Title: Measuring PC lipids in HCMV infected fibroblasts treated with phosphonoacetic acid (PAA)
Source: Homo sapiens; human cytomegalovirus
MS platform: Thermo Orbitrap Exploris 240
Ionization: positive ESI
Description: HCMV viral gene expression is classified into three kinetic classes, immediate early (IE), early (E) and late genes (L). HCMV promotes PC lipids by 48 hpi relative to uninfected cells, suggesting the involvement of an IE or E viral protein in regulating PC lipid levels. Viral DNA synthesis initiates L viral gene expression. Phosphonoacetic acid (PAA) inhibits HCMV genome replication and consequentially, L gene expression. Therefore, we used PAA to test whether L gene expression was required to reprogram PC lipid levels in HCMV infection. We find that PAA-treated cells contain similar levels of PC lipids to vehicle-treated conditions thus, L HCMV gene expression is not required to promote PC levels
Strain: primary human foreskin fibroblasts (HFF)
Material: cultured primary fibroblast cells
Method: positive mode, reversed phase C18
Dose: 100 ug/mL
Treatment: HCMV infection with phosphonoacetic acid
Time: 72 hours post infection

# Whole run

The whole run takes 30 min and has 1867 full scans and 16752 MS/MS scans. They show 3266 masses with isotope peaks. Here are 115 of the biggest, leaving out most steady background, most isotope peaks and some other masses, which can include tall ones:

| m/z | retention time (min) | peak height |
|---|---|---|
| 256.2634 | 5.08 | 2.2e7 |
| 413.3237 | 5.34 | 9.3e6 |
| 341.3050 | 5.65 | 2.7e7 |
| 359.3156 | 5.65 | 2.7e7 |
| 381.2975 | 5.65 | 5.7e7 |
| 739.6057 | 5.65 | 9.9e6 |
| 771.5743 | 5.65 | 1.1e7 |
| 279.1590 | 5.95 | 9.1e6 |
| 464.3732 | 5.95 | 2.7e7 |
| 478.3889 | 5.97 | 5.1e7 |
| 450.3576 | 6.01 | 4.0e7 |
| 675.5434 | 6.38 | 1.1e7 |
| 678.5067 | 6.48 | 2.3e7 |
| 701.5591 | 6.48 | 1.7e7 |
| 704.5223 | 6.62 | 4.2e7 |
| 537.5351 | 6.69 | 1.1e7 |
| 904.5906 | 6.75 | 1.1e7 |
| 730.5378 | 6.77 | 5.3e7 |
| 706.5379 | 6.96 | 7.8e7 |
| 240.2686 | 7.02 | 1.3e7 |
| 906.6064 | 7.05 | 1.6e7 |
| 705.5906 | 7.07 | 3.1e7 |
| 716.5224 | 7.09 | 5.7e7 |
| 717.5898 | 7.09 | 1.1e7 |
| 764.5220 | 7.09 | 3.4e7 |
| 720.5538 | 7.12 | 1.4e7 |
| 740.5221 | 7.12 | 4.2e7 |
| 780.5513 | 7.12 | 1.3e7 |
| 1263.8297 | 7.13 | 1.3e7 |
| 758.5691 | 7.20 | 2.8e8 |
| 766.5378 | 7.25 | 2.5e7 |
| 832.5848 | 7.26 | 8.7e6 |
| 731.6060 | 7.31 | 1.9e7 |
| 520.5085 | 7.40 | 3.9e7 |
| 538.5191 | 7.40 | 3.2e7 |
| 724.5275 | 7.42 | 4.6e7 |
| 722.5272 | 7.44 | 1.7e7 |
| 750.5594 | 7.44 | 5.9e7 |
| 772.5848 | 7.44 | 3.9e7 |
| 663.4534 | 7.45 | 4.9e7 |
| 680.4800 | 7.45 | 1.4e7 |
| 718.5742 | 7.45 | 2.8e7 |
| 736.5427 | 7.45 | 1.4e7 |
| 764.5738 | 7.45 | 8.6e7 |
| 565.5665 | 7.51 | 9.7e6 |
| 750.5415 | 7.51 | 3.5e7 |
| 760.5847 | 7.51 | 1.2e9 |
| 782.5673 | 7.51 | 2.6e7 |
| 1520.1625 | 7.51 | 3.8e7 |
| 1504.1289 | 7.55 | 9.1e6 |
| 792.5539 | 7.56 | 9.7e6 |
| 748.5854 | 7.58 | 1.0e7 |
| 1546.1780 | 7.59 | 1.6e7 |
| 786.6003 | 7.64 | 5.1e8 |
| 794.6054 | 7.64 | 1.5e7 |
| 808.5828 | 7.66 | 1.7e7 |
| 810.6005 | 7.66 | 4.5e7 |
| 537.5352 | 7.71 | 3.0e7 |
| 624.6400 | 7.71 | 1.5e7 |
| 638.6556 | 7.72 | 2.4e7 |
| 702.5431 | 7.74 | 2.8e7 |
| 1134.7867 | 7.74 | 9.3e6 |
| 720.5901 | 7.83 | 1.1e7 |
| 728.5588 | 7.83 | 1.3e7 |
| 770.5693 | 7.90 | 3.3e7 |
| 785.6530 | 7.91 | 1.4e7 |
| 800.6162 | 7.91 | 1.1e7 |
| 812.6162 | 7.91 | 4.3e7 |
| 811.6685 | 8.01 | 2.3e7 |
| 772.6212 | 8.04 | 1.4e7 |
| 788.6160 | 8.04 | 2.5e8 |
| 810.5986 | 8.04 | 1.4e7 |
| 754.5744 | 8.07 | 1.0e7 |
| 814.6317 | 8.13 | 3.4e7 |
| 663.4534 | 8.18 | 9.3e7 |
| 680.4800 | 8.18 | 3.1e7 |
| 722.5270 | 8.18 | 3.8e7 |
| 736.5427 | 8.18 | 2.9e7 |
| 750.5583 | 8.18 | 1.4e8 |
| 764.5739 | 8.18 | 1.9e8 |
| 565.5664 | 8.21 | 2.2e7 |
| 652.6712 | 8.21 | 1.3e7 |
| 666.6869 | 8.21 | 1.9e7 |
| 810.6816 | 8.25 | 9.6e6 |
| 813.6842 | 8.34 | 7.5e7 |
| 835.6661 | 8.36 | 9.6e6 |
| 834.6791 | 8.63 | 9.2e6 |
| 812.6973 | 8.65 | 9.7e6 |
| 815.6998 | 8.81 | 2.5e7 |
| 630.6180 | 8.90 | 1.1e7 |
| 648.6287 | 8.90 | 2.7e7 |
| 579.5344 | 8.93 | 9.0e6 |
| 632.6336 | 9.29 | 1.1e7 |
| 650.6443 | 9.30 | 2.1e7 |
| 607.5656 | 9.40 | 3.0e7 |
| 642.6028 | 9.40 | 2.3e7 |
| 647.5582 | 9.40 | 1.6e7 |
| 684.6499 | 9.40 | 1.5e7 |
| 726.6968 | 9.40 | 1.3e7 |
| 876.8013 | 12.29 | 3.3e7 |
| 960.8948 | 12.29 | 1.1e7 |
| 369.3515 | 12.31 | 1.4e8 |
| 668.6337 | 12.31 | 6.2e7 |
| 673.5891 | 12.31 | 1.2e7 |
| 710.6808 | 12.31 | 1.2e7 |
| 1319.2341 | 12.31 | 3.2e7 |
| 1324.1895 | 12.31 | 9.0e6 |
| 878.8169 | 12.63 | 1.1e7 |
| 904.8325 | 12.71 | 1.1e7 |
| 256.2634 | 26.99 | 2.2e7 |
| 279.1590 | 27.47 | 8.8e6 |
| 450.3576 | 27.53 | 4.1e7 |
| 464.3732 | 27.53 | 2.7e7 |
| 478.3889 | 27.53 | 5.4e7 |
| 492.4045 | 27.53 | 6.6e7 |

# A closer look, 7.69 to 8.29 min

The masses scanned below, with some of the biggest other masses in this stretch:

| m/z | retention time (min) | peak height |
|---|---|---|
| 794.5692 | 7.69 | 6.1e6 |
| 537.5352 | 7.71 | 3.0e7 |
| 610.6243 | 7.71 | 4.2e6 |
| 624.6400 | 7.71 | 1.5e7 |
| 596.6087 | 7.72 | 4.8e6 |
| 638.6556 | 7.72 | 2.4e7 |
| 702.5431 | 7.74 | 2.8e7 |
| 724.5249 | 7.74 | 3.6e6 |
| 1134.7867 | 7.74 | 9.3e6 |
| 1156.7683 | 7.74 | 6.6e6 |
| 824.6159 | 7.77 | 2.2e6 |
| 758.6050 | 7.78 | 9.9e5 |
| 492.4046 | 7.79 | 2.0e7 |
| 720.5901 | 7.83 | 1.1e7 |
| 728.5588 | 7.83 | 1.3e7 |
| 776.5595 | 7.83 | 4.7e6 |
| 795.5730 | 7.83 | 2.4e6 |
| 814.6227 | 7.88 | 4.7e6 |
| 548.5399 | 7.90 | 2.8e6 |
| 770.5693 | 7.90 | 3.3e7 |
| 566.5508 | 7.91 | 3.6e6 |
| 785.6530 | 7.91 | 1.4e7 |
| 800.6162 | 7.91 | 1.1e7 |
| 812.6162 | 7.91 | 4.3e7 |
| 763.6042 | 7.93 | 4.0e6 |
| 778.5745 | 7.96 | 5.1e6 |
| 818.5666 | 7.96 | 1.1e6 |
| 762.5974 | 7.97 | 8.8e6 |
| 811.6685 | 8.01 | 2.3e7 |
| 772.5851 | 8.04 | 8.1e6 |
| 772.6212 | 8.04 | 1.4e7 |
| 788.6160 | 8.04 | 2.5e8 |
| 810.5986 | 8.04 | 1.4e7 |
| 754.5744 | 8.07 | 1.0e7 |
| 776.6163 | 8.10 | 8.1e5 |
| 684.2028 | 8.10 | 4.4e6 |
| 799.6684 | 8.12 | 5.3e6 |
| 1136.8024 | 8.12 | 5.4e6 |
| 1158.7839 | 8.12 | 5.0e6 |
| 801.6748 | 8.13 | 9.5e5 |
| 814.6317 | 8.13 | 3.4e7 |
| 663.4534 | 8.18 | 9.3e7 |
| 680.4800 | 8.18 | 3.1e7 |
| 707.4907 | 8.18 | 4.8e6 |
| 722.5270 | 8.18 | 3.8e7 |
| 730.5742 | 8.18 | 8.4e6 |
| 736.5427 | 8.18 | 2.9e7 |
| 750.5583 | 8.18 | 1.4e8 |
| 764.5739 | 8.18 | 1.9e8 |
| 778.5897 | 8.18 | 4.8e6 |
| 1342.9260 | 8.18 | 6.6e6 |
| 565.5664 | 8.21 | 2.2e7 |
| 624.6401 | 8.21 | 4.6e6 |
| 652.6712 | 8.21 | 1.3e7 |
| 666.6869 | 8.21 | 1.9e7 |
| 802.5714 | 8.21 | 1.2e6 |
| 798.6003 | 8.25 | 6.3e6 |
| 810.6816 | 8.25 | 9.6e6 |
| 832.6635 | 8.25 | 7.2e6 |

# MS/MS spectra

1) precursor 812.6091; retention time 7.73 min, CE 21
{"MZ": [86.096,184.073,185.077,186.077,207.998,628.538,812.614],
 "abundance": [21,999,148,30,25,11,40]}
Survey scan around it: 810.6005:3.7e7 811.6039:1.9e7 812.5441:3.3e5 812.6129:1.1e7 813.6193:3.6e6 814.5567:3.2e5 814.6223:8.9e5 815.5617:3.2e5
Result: [M+H]+ of PC 38:4, C46H84NO8P. The selected precursor is its M+2 isotope peak. Confidence 0.90.

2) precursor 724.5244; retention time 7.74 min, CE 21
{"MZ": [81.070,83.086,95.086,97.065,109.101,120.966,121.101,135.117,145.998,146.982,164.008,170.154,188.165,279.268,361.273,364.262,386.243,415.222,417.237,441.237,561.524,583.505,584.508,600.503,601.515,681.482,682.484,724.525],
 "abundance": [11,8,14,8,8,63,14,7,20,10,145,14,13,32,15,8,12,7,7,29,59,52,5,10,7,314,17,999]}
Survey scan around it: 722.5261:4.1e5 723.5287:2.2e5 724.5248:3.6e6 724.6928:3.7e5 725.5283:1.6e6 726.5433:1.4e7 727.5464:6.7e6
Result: C39H76NNaO7P+; most likely C39H76NO7P as [M+Na]+. No structure assigned. Confidence 0.96. Likely class: Glycerophospholipids.
Fragment ions:
95.086 C7H11+
121.101 C9H13+
145.998 C2H6NNaO3P+
164.008 C2H8NNaO4P+
170.154 C10H20NO+
188.165 C10H22NO2+
279.268 C19H35O+
361.273 C23H37O3+
441.237 C21H39NaO6P+
561.524 C37H69O3+
583.505 C37H68NaO3+
681.482 C37H71NaO7P+ loss of C2H5N
724.525 precursor

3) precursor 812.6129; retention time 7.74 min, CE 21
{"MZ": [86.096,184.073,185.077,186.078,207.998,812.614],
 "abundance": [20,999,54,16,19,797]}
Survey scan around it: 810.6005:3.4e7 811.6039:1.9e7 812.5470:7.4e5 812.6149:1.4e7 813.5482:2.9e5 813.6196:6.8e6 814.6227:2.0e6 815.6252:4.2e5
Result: [M+H]+ of PC 38:3, C46H86NO8P. Confidence 0.94.
Fragment ions:
184.073 C5H15NO4P+
812.614 precursor

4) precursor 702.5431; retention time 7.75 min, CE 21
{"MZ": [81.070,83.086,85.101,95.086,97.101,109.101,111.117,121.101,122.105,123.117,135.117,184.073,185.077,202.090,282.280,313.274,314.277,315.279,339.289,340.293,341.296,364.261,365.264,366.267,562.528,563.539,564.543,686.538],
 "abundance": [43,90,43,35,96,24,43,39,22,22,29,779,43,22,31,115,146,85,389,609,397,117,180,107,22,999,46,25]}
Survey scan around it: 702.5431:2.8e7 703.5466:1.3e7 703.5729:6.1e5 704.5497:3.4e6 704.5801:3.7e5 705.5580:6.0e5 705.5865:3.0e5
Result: Comes out with scan 2, and together they fit one molecule, C39H76NO7P, as [M+Na]+ there and [M+H]+ here. The ion is then C39H77NO7P+.
Fragment ions:
81.070 C6H9+
83.086 C6H11+
85.101 C6H13+
97.101 C7H13+
111.117 C8H15+
184.073 C5H15NO4P+
313.274 C19H37O3+
339.289 C21H39O3+
364.261 C18H39NO4P+
563.539 C37H71O3+

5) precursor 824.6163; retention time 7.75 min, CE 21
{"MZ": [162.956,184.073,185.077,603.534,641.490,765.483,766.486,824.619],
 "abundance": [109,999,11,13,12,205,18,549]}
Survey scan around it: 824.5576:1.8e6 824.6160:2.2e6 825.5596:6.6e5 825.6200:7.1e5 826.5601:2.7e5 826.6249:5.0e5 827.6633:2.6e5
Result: The ion is C47H87NO8P+. Confidence 0.99. Likely class: Glycerophospholipids.
Fragment ions:
184.073 C5H15NO4P+
824.619 precursor

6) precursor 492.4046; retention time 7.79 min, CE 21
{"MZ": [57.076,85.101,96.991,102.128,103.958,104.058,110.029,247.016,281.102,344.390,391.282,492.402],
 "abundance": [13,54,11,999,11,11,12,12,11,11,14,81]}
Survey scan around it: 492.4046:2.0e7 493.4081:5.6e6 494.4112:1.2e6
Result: Tentatively CCCCCCNC(=O)CCC(C)C1CCC2C3C(O)CC4CC(O)CCC4(C)C3CC(O)C12C (C30H53NO4, [M+H]+). Confidence 0.51.
Fragment ions:
85.101 C6H13+
102.128 C6H16N+
492.402 precursor
Structure candidates for C30H53NO4 [M+H]+, most likely first:
51% CCCCCCNC(=O)CCC(C)C1CCC2C3C(O)CC4CC(O)CCC4(C)C3CC(O)C12C
4% CCCCCCNC(=O)CCC(C)C1CCC2C3C(O)C(O)C4CC(O)CCC4(C)C3CCC12C (in silico)
45% none of these

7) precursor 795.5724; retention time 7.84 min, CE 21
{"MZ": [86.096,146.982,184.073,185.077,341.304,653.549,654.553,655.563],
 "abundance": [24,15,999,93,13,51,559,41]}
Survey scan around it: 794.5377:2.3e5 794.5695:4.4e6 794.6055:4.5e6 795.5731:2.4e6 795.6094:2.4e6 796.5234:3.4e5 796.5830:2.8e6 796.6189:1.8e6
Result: The ion is C45H81NO8P+. Confidence 0.96. Likely class: Glycerophospholipids. The selected precursor is its M+1 isotope peak. The spectrum may be mixed.

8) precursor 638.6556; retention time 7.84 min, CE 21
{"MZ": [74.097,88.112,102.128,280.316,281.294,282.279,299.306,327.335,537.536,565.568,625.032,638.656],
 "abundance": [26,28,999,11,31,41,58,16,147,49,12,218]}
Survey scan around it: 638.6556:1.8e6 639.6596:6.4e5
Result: Formula candidates: C40H84N3O2+ 0.66. If C40H84N3O2+: assigned ions: 565.568 C36H73N2O2+, 537.536 C34H69N2O2+, 299.306 C18H39N2O+, 282.279 C18H36NO+, 102.128 C6H16N+.

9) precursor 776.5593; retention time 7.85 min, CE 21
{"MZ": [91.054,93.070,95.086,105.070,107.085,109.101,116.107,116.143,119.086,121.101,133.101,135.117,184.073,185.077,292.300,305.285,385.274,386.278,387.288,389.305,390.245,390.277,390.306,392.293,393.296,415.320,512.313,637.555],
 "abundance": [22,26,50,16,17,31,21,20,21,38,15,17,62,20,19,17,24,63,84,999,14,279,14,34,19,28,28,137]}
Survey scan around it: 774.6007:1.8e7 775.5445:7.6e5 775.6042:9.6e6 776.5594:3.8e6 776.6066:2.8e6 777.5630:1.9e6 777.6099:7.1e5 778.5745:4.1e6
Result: The ion is C45H79NO7P+. Confidence 0.98. Likely class: Glycerophospholipids.
Fragment ions:
95.086 C7H11+
184.073 C5H15NO4P+
389.305 C25H41O3+
390.277 C20H41NO4P+
637.555 C43H73O3+

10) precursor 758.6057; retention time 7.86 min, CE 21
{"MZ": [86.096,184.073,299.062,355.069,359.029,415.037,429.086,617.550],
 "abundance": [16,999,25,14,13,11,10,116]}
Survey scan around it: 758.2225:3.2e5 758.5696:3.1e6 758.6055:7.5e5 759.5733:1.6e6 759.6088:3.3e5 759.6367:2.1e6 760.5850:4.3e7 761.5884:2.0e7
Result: C43H85NO7P+; most likely C43H84NO7P as [M+H]+. No structure assigned. Confidence 0.93. Likely class: Glycerophospholipids.
Fragment ions:
184.073 C5H15NO4P+
617.550 C40H73O4+

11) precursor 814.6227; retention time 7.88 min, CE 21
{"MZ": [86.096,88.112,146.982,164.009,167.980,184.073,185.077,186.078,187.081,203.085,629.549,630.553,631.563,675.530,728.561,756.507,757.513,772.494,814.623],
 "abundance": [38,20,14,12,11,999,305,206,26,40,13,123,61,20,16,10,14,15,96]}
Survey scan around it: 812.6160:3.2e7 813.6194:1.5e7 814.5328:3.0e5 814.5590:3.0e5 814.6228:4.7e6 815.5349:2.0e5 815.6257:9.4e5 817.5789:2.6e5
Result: [M+H]+ of PC 38:3, C46H86NO8P. The selected precursor is its M+2 isotope peak. Confidence 0.91.

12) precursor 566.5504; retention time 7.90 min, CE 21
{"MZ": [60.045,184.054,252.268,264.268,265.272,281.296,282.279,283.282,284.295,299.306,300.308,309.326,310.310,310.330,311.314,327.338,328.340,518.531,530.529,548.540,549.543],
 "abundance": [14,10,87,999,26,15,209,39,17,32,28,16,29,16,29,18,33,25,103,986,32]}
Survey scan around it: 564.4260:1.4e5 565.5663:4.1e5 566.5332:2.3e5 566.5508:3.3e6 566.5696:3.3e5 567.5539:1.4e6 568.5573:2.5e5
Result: Lipid: Cer 18:1;O2/18:0 (C36H71NO3, [M+H]+).
Fragment ions:
252.268 C17H34N+
264.268 C18H34N+
282.279 C18H36NO+
530.529 C36H68NO+ loss of 2 H2O
548.540 C36H70NO2+ loss of H2O

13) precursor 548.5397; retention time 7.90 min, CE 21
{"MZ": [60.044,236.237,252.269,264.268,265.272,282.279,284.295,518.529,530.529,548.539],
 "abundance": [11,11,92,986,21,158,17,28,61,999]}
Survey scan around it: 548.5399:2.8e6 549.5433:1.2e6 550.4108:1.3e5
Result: Comes out with scan 12, and the two masses fit one molecule, C36H71NO3, as [M+H]+ there and [M+H-H2O]+ here. So this ion is probably C36H70NO2+.
Fragment ions:
252.269 C17H34N+
264.268 C18H34N+
282.279 C18H36NO+
530.529 C36H68NO+ loss of H2O
548.539 precursor

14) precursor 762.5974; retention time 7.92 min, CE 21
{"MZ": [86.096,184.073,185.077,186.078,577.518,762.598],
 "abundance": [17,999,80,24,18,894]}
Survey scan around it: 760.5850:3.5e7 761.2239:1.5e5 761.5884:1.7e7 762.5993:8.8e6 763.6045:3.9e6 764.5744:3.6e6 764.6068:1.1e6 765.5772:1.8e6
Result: C42H85NO8P+; most likely C42H84NO8P as [M+H]+. No structure assigned. Confidence 1.00. Likely class: Glycerophospholipids.
Fragment ions:
184.073 C5H15NO4P+
762.598 precursor

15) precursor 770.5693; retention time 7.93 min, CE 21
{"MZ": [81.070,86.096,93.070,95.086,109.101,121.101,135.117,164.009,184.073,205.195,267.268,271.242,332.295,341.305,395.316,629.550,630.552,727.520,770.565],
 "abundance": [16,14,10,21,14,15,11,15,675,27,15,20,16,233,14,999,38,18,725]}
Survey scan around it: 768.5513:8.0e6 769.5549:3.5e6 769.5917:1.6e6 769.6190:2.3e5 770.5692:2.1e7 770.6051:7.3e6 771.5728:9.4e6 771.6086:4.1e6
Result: The ion is C43H81NO8P+. Confidence 1.00. Likely class: Glycerophospholipids.
Fragment ions:
184.073 C5H15NO4P+
341.305 C21H41O3+
629.550 C41H73O4+
770.565 precursor

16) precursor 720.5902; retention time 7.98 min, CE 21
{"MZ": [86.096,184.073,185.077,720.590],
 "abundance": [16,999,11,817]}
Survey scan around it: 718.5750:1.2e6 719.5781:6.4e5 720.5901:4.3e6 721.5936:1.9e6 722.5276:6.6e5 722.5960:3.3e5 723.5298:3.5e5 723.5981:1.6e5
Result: [M+H]+ of PC O-32:0, C40H82NO7P. Confidence 0.93.
Fragment ions:
184.073 C5H15NO4P+
720.590 precursor

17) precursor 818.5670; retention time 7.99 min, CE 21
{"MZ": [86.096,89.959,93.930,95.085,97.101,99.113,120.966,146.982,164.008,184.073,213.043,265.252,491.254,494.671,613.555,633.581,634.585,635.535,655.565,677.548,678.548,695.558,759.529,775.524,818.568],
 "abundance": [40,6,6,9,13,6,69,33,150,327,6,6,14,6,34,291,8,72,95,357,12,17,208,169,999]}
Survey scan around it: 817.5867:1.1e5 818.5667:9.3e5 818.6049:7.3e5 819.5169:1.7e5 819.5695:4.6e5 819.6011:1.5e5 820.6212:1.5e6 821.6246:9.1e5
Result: The ion is C45H82NNaO8P+. Confidence 0.98. Likely class: Glycerophospholipids. This ion alone may not settle the call.
Fragment ions:
86.096 C5H12N+
146.982 C2H5NaO4P+
164.008 C2H8NNaO4P+
613.555 C41H73O3+
677.548 C43H74NaO4+
759.529 C43H77NaO7P+ loss of C2H5NO
775.524 C43H77NaO8P+ loss of C2H5N
818.568 precursor

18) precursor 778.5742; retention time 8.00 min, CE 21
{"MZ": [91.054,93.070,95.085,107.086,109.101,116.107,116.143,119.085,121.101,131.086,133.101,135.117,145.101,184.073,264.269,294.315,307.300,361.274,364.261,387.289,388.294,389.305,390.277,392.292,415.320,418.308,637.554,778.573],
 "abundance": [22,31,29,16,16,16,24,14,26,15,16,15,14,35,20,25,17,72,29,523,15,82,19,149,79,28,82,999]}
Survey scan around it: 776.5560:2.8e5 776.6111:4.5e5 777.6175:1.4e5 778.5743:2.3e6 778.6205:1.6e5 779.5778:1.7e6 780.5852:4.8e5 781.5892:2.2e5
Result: The ion is C45H81NO7P+. Confidence 1.00. Likely class: Glycerophospholipids.
Fragment ions:
91.054 C7H7+
93.070 C7H9+
95.085 C7H11+
116.143 C7H18N+
121.101 C9H13+
184.073 C5H15NO4P+
294.315 C20H40N+
361.274 C23H37O3+
364.261 C18H39NO4P+
387.289 C25H39O3+
389.305 C25H41O3+
392.292 C20H43NO4P+
415.320 C27H43O3+
418.308 C22H45NO4P+
637.554 C43H73O3+
778.573 precursor

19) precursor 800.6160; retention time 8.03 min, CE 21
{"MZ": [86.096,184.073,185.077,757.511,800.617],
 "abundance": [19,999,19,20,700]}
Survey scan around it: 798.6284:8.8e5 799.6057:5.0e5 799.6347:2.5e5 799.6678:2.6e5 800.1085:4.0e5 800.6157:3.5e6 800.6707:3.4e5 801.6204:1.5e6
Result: C45H87NO8P+; most likely C45H86NO8P as [M+H]+. No structure assigned. Confidence 0.97. Likely class: Glycerophospholipids.
Fragment ions:
184.073 C5H15NO4P+
800.617 precursor

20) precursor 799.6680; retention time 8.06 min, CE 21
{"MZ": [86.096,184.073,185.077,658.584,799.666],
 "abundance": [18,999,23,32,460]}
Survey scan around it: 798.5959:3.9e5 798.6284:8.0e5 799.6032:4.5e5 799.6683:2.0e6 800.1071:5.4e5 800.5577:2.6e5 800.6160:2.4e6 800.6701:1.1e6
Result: [M+H]+ of SM 41:2;O2, C46H91N2O6P. Confidence 0.99.
Fragment ions:
184.073 C5H15NO4P+
799.666 precursor

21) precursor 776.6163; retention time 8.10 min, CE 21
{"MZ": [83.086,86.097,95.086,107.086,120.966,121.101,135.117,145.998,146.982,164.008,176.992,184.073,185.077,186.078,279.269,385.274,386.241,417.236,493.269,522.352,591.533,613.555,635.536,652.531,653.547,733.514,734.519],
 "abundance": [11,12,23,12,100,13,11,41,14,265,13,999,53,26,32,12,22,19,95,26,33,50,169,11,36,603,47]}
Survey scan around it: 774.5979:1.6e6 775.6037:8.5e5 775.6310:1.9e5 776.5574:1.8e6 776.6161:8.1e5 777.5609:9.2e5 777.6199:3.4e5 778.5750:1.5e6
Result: [M+H]+ of PC 35:0, C43H86NO8P. Confidence 0.94.
Fragment ions:
184.073 C5H15NO4P+
613.555 C41H73O3+
635.536 C36H76O6P+

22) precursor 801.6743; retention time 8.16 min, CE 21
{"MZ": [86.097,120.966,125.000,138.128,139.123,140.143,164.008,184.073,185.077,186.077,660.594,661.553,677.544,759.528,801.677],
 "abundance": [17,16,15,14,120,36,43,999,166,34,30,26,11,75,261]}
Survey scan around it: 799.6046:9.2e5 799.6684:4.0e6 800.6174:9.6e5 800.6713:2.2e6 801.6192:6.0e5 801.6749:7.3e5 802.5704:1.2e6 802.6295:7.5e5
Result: A weak lead: SM 41:2;O2, C46H91N2O6P, [M+H]+. The selected precursor is its M+2 isotope peak. Confidence 0.56.

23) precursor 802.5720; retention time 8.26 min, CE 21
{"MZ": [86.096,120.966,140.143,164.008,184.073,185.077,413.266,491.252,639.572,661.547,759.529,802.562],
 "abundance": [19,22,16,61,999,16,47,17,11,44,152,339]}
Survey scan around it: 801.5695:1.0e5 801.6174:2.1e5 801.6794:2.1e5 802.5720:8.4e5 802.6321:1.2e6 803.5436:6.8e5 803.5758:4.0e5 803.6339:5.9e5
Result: Best ion formula, uncertain: C45H82NNaO7P+. This ion alone may not settle the call. Confidence 0.76. The spectrum may be mixed.
Fragment ions:
164.008 C2H8NNaO4P+
759.529 C43H77NaO7P+ loss of C2H5N
802.562 precursor

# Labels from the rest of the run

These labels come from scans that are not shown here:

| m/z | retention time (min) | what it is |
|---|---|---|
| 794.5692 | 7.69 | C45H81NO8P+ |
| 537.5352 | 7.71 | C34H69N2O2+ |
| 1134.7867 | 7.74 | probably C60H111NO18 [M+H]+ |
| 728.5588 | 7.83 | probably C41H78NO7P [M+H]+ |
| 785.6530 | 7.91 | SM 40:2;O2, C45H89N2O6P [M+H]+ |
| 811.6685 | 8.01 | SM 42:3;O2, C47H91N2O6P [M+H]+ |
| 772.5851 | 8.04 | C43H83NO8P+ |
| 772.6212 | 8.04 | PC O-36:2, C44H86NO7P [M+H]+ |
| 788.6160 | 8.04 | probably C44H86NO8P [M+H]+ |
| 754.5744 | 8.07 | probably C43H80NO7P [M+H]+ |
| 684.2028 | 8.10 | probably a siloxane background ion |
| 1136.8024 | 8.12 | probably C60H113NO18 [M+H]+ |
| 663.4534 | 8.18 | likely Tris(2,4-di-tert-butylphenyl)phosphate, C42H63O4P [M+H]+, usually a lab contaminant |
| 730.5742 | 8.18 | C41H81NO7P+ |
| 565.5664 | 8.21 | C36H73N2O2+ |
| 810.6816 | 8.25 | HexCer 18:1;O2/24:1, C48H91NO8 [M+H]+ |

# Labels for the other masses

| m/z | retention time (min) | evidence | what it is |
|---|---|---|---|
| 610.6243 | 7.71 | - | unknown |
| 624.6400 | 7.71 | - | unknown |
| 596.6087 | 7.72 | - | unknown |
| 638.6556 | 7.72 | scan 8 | unknown |
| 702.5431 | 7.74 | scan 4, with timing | probably [M+H]+ of the molecule that gives 724.5249 (C39H76NO7P) |
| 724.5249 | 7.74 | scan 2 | probably C39H76NO7P [M+Na]+ |
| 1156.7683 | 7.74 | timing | probably [M+Na]+ of the molecule that gives 1134.7867 (C60H111NO18) |
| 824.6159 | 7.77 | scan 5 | C47H87NO8P+ |
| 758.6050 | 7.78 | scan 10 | probably C43H84NO7P [M+H]+ |
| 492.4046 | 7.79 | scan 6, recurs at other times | tentatively CCCCCCNC(=O)CCC(C)C1CCC2C3C(O)CC4CC(O)CCC4(C)C3CC(O)C12C, C30H53NO4 [M+H]+ (perhaps background, or a peak's tail) |
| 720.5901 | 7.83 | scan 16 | PC O-32:0, C40H82NO7P [M+H]+ |
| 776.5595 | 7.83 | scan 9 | C45H79NO7P+ |
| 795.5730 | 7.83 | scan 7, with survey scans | probably an isotope peak of 794.5693 |
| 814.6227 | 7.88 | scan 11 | perhaps an isotope peak of C46H87NO8P+ |
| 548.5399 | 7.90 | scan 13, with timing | probably [M+H-H2O]+ of the molecule that gives 566.5508 (Cer 18:1;O2/18:0) |
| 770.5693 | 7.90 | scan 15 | C43H81NO8P+ |
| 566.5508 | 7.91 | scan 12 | Cer 18:1;O2/18:0, C36H71NO3 [M+H]+ |
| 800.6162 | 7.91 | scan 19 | probably C45H86NO8P [M+H]+ |
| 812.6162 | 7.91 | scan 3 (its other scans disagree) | PC 38:3, C46H86NO8P [M+H]+ |
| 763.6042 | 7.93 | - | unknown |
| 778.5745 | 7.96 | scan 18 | C45H81NO7P+ |
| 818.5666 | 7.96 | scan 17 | probably C45H82NNaO8P+ |
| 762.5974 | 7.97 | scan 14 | probably C42H84NO8P [M+H]+ |
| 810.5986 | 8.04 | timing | probably [M+Na]+ of the molecule that gives 788.6160 (C44H86NO8P) |
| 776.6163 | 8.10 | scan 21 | PC 35:0, C43H86NO8P [M+H]+ |
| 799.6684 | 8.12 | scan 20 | SM 41:2;O2, C46H91N2O6P [M+H]+ |
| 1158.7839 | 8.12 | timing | probably [M+Na]+ of the molecule that gives 1136.8024 (C60H113NO18) |
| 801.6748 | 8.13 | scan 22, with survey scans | probably an isotope peak of 799.6684 |
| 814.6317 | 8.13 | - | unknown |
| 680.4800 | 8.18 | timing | probably [M+NH4]+ of the molecule that gives 663.4534 (likely Tris(2,4-di-tert-butylphenyl)phosphate), usually a lab contaminant |
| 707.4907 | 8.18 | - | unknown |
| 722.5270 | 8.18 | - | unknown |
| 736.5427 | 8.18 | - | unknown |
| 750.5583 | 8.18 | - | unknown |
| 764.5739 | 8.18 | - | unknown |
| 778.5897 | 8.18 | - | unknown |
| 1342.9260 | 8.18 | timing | probably [2M+NH4]+ of the molecule that gives 663.4534 (likely Tris(2,4-di-tert-butylphenyl)phosphate), usually a lab contaminant |
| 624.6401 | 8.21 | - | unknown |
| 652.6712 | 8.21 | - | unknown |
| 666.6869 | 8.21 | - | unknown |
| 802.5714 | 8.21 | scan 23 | tentatively C45H82NNaO7P+ (the spectrum may be mixed) |
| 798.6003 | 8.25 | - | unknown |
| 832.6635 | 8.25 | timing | probably [M+Na]+ of the molecule that gives 810.6816 (HexCer 18:1;O2/24:1) |

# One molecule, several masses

- At 7.74 min, 2 masses probably come from one molecule, C39H76NO7P: 724.5249 [M+Na]+ and 702.5431 [M+H]+.
- At 7.74 min, 2 masses probably come from one molecule, C60H111NO18: 1134.7867 [M+H]+ and 1156.7683 [M+Na]+.
- At 7.91 min, 2 masses probably come from one molecule, Cer 18:1;O2/18:0 (C36H71NO3): 566.5508 [M+H]+ and 548.5399 [M+H-H2O]+.
- At 8.04 min, 2 masses probably come from one molecule, C44H86NO8P: 788.6160 [M+H]+ and 810.5986 [M+Na]+.
- At 8.12 min, 2 masses probably come from one molecule, C60H113NO18: 1136.8024 [M+H]+ and 1158.7839 [M+Na]+.
- At 8.18 min, 3 masses probably come from one molecule, likely Tris(2,4-di-tert-butylphenyl)phosphate (C42H63O4P), usually a lab contaminant: 663.4534 [M+H]+, 680.4800 [M+NH4]+ and 1342.9260 [2M+NH4]+.
- At 8.25 min, 2 masses probably come from one molecule, HexCer 18:1;O2/24:1 (C48H91NO8): 810.6816 [M+H]+ and 832.6635 [M+Na]+.